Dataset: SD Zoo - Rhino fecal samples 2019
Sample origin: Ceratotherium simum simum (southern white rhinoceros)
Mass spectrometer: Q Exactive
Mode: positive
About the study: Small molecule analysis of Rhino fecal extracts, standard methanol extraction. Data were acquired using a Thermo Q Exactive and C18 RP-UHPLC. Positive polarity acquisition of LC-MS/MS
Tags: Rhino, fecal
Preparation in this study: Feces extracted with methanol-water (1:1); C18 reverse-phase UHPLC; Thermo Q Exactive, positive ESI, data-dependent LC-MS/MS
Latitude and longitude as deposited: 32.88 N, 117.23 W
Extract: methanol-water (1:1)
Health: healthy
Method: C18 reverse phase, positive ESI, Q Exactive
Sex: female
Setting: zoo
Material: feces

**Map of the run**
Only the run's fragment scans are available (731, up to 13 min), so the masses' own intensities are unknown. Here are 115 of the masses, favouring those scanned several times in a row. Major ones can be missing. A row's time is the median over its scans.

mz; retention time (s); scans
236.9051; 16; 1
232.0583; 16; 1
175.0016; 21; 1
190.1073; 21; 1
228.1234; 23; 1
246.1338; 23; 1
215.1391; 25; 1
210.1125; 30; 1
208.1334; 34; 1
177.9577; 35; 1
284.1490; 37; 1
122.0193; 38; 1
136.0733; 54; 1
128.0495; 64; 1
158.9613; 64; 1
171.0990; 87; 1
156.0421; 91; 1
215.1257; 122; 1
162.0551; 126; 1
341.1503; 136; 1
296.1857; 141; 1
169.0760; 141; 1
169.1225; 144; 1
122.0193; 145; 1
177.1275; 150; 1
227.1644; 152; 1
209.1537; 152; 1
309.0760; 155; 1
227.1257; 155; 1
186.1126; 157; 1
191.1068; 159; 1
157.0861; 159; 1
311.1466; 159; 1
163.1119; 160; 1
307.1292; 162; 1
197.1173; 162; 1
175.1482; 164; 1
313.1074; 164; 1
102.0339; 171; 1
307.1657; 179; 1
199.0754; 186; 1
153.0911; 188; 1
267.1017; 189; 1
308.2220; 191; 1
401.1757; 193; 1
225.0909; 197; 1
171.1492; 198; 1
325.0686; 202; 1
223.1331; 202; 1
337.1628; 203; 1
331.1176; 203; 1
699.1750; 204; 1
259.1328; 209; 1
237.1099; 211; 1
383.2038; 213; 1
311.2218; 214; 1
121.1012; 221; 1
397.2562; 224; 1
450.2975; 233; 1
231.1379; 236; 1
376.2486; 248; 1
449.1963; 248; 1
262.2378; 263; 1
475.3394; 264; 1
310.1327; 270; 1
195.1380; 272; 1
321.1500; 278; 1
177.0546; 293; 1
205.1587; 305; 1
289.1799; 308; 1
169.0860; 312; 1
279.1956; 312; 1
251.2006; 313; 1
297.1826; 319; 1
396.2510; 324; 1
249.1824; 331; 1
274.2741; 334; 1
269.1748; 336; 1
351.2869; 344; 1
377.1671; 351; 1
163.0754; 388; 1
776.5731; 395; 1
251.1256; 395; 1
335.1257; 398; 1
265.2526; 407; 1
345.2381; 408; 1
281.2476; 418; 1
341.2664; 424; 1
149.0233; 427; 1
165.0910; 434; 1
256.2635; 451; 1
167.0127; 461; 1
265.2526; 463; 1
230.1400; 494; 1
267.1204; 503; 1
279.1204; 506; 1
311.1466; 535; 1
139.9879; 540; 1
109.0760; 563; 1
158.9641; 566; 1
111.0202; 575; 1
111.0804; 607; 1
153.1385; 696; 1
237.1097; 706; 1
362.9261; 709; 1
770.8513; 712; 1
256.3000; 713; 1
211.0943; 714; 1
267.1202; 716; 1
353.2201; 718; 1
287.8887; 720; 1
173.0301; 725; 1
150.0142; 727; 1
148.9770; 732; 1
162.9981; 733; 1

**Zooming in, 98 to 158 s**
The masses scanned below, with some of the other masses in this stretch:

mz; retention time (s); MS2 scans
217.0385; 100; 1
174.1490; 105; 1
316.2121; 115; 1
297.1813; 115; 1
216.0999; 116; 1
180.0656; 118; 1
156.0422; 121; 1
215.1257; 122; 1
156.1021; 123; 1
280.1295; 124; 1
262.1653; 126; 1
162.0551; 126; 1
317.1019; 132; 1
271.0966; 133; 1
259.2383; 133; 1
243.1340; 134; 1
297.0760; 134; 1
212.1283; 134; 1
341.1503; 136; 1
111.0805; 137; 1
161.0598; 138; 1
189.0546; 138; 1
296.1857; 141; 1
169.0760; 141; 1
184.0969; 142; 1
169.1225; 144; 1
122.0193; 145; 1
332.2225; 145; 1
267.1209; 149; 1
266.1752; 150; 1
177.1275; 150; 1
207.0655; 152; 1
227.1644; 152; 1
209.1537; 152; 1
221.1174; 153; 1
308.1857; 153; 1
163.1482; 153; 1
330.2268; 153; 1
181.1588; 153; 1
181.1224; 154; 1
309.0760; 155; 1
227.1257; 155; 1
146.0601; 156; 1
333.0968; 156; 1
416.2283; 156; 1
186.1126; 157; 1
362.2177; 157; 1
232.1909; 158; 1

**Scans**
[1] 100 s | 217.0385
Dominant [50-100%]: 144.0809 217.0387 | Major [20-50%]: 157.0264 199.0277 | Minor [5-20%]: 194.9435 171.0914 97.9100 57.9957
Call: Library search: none. Formula: undetermined. Losses from the precursor: H2O to 199.0277.

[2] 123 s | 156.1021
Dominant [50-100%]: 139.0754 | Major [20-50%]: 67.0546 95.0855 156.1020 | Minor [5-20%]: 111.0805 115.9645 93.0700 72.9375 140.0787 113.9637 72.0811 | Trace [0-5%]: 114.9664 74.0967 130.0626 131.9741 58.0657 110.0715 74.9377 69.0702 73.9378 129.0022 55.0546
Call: Composition C8H14NO2+; not identified further.
Fragment ions:
67.0546 C5H7+ loss of C3H7NO2
72.0811 C4H10N+ loss of C4H4O2
74.0967 C4H12N+ loss of C4H2O2
93.0700 C7H9+ loss of CH5NO2
95.0855 C7H11+ loss of CH3NO2
111.0805 C7H11O+ loss of CH3NO
139.0754 C8H11O2+ loss of NH3
156.1020 C8H14NO2+ precursor

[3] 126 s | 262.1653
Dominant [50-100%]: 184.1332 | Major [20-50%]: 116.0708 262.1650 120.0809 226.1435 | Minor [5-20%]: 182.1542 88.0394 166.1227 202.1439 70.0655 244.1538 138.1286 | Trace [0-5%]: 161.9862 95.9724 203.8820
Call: Likely formula C12H23NO5 ([M+H]+, ion C12H24NO5+).
Fragment ions:
70.0655 C4H8N+
88.0394 C3H6NO2+
116.0708 C5H10NO2+
120.0809 C8H10N+
138.1286 C9H16N+
166.1227 C10H16NO+
182.1542 C11H20NO+ loss of CH4O4
184.1332 C10H18NO2+ loss of C2H6O3
202.1439 C10H20NO3+ loss of C2H4O2
226.1435 C12H20NO3+ loss of 2 H2O
244.1538 C12H22NO4+ loss of H2O
262.1650 C12H24NO5+ precursor

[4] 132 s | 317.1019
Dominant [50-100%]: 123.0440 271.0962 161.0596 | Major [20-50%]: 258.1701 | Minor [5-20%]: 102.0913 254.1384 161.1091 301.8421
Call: Likely formula C17H16O6 ([M+H]+, ion C17H17O6+).
Fragment ions:
123.0440 C7H7O2+
161.0596 C10H9O2+
271.0962 C16H15O4+ loss of CH2O2

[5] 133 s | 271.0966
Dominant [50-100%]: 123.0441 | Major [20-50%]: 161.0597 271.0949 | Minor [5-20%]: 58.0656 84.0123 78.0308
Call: Composition C16H15O4+; not identified further.
Fragment ions:
123.0441 C7H7O2+
161.0597 C10H9O2+
271.0949 C16H15O4+ precursor

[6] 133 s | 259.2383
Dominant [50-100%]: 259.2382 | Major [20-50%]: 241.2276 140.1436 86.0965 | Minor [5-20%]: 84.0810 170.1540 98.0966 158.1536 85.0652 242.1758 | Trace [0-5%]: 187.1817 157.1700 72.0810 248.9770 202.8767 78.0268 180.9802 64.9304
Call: Likely formula C14H30N2O2 ([M+H]+, ion C14H31N2O2+).
Fragment ions:
72.0810 C4H10N+
84.0810 C5H10N+
85.0652 C5H9O+
86.0965 C5H12N+
98.0966 C6H12N+
140.1436 C9H18N+
157.1700 C9H21N2+
158.1536 C9H20NO+
170.1540 C10H20NO+ loss of C4H11NO
241.2276 C14H29N2O+ loss of H2O
259.2382 C14H31N2O2+ precursor

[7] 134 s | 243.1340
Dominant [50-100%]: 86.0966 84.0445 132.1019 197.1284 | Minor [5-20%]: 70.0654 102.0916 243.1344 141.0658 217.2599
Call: Composition C11H19N2O4+; not identified further.
Fragment ions:
70.0654 C4H8N+
84.0445 C4H6NO+
86.0966 C5H12N+
102.0916 C5H12NO+
132.1019 C6H14NO2+
141.0658 C6H9N2O2+
197.1284 C10H17N2O2+ loss of CH2O2
243.1344 C11H19N2O4+ precursor

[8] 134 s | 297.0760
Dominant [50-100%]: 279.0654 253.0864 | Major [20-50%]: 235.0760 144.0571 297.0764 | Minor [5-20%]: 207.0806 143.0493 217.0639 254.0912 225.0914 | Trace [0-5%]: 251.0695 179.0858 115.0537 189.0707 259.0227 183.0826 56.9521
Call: Likely formula C17H12O5 ([M+H]+, ion C17H13O5+).
Fragment ions:
115.0537 C9H7+
143.0493 C10H7O+
144.0571 C10H8O+•
179.0858 C14H11+
189.0707 C15H9+
207.0806 C15H11O+ loss of C2H2O4
225.0914 C15H13O2+ loss of C2O3
235.0760 C16H11O2+ loss of CH2O3
253.0864 C16H13O3+ loss of CO2
279.0654 C17H11O4+ loss of H2O
297.0764 C17H13O5+ precursor

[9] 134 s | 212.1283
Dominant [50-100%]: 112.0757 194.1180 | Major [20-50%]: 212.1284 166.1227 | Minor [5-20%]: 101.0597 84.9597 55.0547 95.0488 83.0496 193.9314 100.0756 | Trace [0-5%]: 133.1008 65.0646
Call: Composition C11H18NO3+; not identified further.
Fragment ions:
55.0547 C4H7+
83.0496 C5H7O+
95.0488 C6H7O+
100.0756 C5H10NO+
101.0597 C5H9O2+
112.0757 C6H10NO+
133.1008 C10H13+ loss of CH5NO3
166.1227 C10H16NO+ loss of CH2O2
194.1180 C11H16NO2+ loss of H2O
212.1284 C11H18NO3+ precursor

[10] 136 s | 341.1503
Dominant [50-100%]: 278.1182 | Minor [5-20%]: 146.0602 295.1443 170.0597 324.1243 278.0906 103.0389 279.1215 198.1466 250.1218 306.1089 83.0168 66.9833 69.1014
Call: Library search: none. Tentative formulas, best first: C19H21N2O4+ 0.93. If right, neutral C19H20N2O4, [M+H]+. If C19H21N2O4+: assigned ions: 324.1243 C19H18NO4+, 295.1443 C18H19N2O2+, 278.1182 C18H16NO2+, 170.0597 C11H8NO+, 146.0602 C9H8NO+, 103.0389 C4H7O3+. Losses from the precursor: NH3 to 324.1243, CH2O2 to 295.1443.

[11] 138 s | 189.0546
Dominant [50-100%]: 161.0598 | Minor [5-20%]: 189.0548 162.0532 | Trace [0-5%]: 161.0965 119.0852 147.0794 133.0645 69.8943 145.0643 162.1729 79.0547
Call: Composition C11H9O3+; not identified further.
Fragment ions:
161.0598 C10H9O2+ loss of CO
189.0548 C11H9O3+ precursor

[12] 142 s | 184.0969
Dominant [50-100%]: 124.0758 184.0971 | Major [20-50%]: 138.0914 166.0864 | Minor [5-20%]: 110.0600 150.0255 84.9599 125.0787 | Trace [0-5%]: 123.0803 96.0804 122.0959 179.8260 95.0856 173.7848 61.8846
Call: Likely formula C9H13NO3 ([M+H]+, ion C9H14NO3+).
Fragment ions:
96.0804 C6H10N+ loss of C3H4O3
110.0600 C6H8NO+ loss of C3H6O2
123.0803 C8H11O+ loss of CH3NO2
124.0758 C7H10NO+ loss of C2H4O2
138.0914 C8H12NO+ loss of CH2O2
166.0864 C9H12NO2+ loss of H2O
184.0971 C9H14NO3+ precursor
Chance of each structure for C9H13NO3 [M+H]+:
CC1(C)OC(=O)C2C(=O)NCCC21 (7%)
O=C(O)CC12CCCN1C(=O)CC2 (in silico) (4%)
none of these (89%)

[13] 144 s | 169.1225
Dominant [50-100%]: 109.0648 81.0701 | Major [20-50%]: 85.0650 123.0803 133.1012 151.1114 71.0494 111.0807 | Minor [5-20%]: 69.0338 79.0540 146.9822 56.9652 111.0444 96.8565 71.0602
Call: Composition C10H17O2+; not identified further.
Fragment ions:
69.0338 C4H5O+
71.0494 C4H7O+ loss of C6H10O
79.0540 C6H7+ loss of C4H10O2
81.0701 C6H9+ loss of C4H8O2
85.0650 C5H9O+ loss of C5H8O
109.0648 C7H9O+ loss of C3H8O
111.0444 C6H7O2+ loss of C4H10
111.0807 C7H11O+ loss of C3H6O
123.0803 C8H11O+ loss of C2H6O
133.1012 C10H13+ loss of 2 H2O
151.1114 C10H15O+ loss of H2O

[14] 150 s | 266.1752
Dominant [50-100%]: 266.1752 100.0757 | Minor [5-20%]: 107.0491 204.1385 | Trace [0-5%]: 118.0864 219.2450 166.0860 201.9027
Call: Composition C15H24NO3+; not identified further.
Fragment ions:
100.0757 C5H10NO+
107.0491 C7H7O+
118.0864 C5H12NO2+
166.0860 C9H12NO2+
204.1385 C13H18NO+ loss of C2H6O2
266.1752 C15H24NO3+ precursor

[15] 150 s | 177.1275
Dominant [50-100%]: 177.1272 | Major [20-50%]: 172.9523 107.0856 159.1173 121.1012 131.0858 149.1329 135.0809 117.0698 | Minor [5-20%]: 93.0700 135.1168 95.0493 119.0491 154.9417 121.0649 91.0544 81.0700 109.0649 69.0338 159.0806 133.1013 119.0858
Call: Composition C12H17O+; not identified further.
Fragment ions:
69.0338 C4H5O+
81.0700 C6H9+ loss of C6H8O
91.0544 C7H7+ loss of C5H10O
93.0700 C7H9+ loss of C5H8O
95.0493 C6H7O+ loss of C6H10
107.0856 C8H11+ loss of C4H6O
109.0649 C7H9O+ loss of C5H8
117.0698 C9H9+ loss of C3H8O
119.0491 C8H7O+ loss of C4H10
119.0858 C9H11+ loss of C3H6O
121.0649 C8H9O+ loss of C4H8
121.1012 C9H13+ loss of C3H4O
131.0858 C10H11+ loss of C2H6O
133.1013 C10H13+ loss of C2H4O
135.0809 C9H11O+ loss of C3H6
135.1168 C10H15+ loss of C2H2O
149.1329 C11H17+ loss of CO
159.1173 C12H15+ loss of H2O
177.1272 C12H17O+ precursor

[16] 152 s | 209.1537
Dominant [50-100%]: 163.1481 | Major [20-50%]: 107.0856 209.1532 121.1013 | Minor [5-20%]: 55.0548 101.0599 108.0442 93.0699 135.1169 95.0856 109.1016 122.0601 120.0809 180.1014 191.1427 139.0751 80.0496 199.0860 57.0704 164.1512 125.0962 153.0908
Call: Composition C13H21O2+; not identified further.
Fragment ions:
55.0548 C4H7+
57.0704 C4H9+
93.0699 C7H9+
95.0856 C7H11+
101.0599 C5H9O2+
107.0856 C8H11+
109.1016 C8H13+
121.1013 C9H13+ loss of C4H8O2
125.0962 C8H13O+ loss of C5H8O
135.1169 C10H15+ loss of C3H6O2
139.0751 C8H11O2+ loss of C5H10
153.0908 C9H13O2+ loss of C4H8
163.1481 C12H19+ loss of CH2O2
191.1427 C13H19O+ loss of H2O
209.1532 C13H21O2+ precursor

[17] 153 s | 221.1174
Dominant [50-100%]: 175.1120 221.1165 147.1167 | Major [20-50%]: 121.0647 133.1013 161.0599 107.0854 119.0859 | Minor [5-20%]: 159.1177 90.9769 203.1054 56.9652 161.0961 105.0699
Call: Likely formula C13H16O3 ([M+H]+, ion C13H17O3+).
Fragment ions:
105.0699 C8H9+
107.0854 C8H11+
119.0859 C9H11+
121.0647 C8H9O+
133.1013 C10H13+ loss of C3H4O3
147.1167 C11H15+ loss of C2H2O3
159.1177 C12H15+ loss of CH2O3
161.0599 C10H9O2+ loss of C3H8O
161.0961 C11H13O+ loss of C2H4O2
175.1120 C12H15O+ loss of CH2O2
221.1165 C13H17O3+ precursor
Chance of each structure for C13H16O3 [M+H]+:
7a-but-1-enyl-3a-methyl-4,5-dihydro-2-benzofuran-1,3-dione, CCC=CC12C=CCCC1(C)C(=O)OC2=O (13%)
3,3,4-tris(prop-1-enyl)oxolane-2,5-dione, CC=CC1C(=O)OC(=O)C1(C=CC)C=CC (4%)
CC12CC=C3CCCCC3C1C(=O)OC2=O (3%)
none of these (80%)

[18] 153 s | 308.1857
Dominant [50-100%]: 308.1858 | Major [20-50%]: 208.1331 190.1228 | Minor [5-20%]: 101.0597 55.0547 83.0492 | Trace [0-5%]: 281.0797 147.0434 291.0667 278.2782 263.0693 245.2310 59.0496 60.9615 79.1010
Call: Composition C17H26NO4+; not identified further.
Fragment ions:
55.0547 C4H7+
59.0496 C3H7O+
83.0492 C5H7O+
101.0597 C5H9O2+
147.0434 C9H7O2+
190.1228 C12H16NO+
208.1331 C12H18NO2+
308.1858 C17H26NO4+ precursor

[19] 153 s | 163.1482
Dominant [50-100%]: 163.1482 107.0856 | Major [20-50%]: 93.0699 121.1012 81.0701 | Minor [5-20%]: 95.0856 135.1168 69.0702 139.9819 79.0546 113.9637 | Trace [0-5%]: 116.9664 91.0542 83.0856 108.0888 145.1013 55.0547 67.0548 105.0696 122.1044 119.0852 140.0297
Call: Composition C12H19+; not identified further.
Fragment ions:
69.0702 C5H9+ loss of C7H10
79.0546 C6H7+ loss of C6H12
81.0701 C6H9+ loss of C6H10
83.0856 C6H11+ loss of C6H8
91.0542 C7H7+ loss of C5H12
93.0699 C7H9+ loss of C5H10
95.0856 C7H11+ loss of C5H8
107.0856 C8H11+ loss of C4H8
121.1012 C9H13+ loss of C3H6
135.1168 C10H15+ loss of C2H4
163.1482 C12H19+ precursor

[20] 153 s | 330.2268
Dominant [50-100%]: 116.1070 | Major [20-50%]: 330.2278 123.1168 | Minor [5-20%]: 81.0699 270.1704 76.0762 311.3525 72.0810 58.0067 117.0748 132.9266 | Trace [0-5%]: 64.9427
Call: Likely formula C17H31NO5 ([M+H]+, ion C17H32NO5+).
Fragment ions:
72.0810 C4H10N+
76.0762 C3H10NO+
81.0699 C6H9+
116.1070 C6H14NO+
123.1168 C9H15+
270.1704 C14H24NO4+ loss of C3H8O
330.2278 C17H32NO5+ precursor
Chance of each structure for C17H31NO5 [M+H]+:
COCCN1C(C)(C)CC(OC(=O)CCCC(=O)O)CC1(C)C (in silico) (9%)
COCCN1C(C)(C)CC(OC(=O)CCC(=O)OC)CC1(C)C (in silico) (6%)
none of these (85%)

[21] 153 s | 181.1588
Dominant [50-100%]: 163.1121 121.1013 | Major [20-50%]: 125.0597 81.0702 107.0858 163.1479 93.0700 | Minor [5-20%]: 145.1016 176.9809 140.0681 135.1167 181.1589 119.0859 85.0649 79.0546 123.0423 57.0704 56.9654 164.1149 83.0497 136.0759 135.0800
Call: Likely formula C12H20O ([M+H]+, ion C12H21O+).
Fragment ions:
57.0704 C4H9+
79.0546 C6H7+
81.0702 C6H9+
83.0497 C5H7O+ loss of C7H14
85.0649 C5H9O+ loss of C7H12
93.0700 C7H9+ loss of C5H12O
107.0858 C8H11+ loss of C4H10O
119.0859 C9H11+
121.1013 C9H13+ loss of C3H8O
135.1167 C10H15+ loss of C2H6O
163.1479 C12H19+ loss of H2O
181.1589 C12H21O+ precursor

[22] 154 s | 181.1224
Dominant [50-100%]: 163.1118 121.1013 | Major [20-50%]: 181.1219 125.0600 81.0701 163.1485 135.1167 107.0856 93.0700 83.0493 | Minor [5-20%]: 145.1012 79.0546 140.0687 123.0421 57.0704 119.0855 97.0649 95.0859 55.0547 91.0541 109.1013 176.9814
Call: Likely formula C11H16O2 ([M+H]+, ion C11H17O2+).
Fragment ions:
55.0547 C4H7+
57.0704 C4H9+
79.0546 C6H7+
81.0701 C6H9+
83.0493 C5H7O+ loss of C6H10O
91.0541 C7H7+ loss of C4H10O2
93.0700 C7H9+ loss of C4H8O2
95.0859 C7H11+ loss of C4H6O2
97.0649 C6H9O+ loss of C5H8O
107.0856 C8H11+ loss of C3H6O2
109.1013 C8H13+ loss of C3H4O2
119.0855 C9H11+ loss of C2H6O2
121.1013 C9H13+ loss of C2H4O2
125.0600 C7H9O2+ loss of C4H8
135.1167 C10H15+ loss of CH2O2
145.1012 C11H13+ loss of 2 H2O
163.1118 C11H15O+ loss of H2O
181.1219 C11H17O2+ precursor
Chance of each structure for C11H16O2 [M+H]+:
Dihydroactinidiolide, CC1(C)CCCC2(C)OC(=O)C=C12 (30%)
4-(4-methylpent-3-enyl)-2,3-dihydropyran-6-one, CC(C)=CCCC1=CC(=O)OCC1 (5%)
none of these (65%)

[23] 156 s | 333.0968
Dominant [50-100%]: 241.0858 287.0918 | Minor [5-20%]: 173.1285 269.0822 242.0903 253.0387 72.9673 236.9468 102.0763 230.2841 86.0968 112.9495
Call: Composition C17H17O7+; not identified further. This scan alone may not settle the call.
Fragment ions:
241.0858 C15H13O3+ loss of C2H4O4
287.0918 C16H15O5+ loss of CH2O2

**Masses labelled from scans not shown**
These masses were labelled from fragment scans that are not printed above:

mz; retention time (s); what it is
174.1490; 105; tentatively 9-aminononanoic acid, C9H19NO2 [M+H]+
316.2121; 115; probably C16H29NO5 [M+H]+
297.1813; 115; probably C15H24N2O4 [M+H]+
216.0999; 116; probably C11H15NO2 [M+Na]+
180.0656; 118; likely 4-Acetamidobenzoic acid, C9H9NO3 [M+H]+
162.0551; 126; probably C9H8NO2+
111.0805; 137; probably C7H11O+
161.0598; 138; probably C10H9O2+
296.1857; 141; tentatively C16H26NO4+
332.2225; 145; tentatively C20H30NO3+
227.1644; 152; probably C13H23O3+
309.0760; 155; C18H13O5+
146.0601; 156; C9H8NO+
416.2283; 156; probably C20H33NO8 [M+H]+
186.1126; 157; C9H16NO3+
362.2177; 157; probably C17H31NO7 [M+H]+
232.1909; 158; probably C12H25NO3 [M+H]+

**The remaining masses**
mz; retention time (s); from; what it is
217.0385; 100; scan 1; unlabelled
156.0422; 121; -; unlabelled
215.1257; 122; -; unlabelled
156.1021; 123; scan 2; C8H14NO2+
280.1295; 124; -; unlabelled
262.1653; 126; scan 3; probably C12H23NO5 [M+H]+
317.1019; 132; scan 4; probably C17H16O6 [M+H]+
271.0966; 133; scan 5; C16H15O4+
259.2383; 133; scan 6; probably C14H30N2O2 [M+H]+
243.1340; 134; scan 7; C11H19N2O4+
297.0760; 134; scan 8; probably C17H12O5 [M+H]+
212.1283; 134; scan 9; C11H18NO3+
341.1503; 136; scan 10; unlabelled
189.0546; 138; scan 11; C11H9O3+
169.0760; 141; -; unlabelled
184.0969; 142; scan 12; probably C9H13NO3 [M+H]+
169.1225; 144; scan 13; C10H17O2+
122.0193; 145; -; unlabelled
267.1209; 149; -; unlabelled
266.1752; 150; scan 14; C15H24NO3+
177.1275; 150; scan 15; C12H17O+
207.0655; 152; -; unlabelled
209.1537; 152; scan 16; C13H21O2+
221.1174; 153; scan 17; probably C13H16O3 [M+H]+
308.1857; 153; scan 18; C17H26NO4+
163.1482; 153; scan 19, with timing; probably [M+H-H2O]+ of the molecule that gives 181.1588 (C12H20O)
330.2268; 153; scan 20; probably C17H31NO5 [M+H]+
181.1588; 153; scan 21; probably C12H20O [M+H]+
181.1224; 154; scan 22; probably C11H16O2 [M+H]+
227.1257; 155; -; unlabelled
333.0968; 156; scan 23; probably C17H17O7+

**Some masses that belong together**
- At 153 s, 2 masses probably come from one molecule, C12H20O: 181.1588 [M+H]+ and 163.1482 [M+H-H2O]+.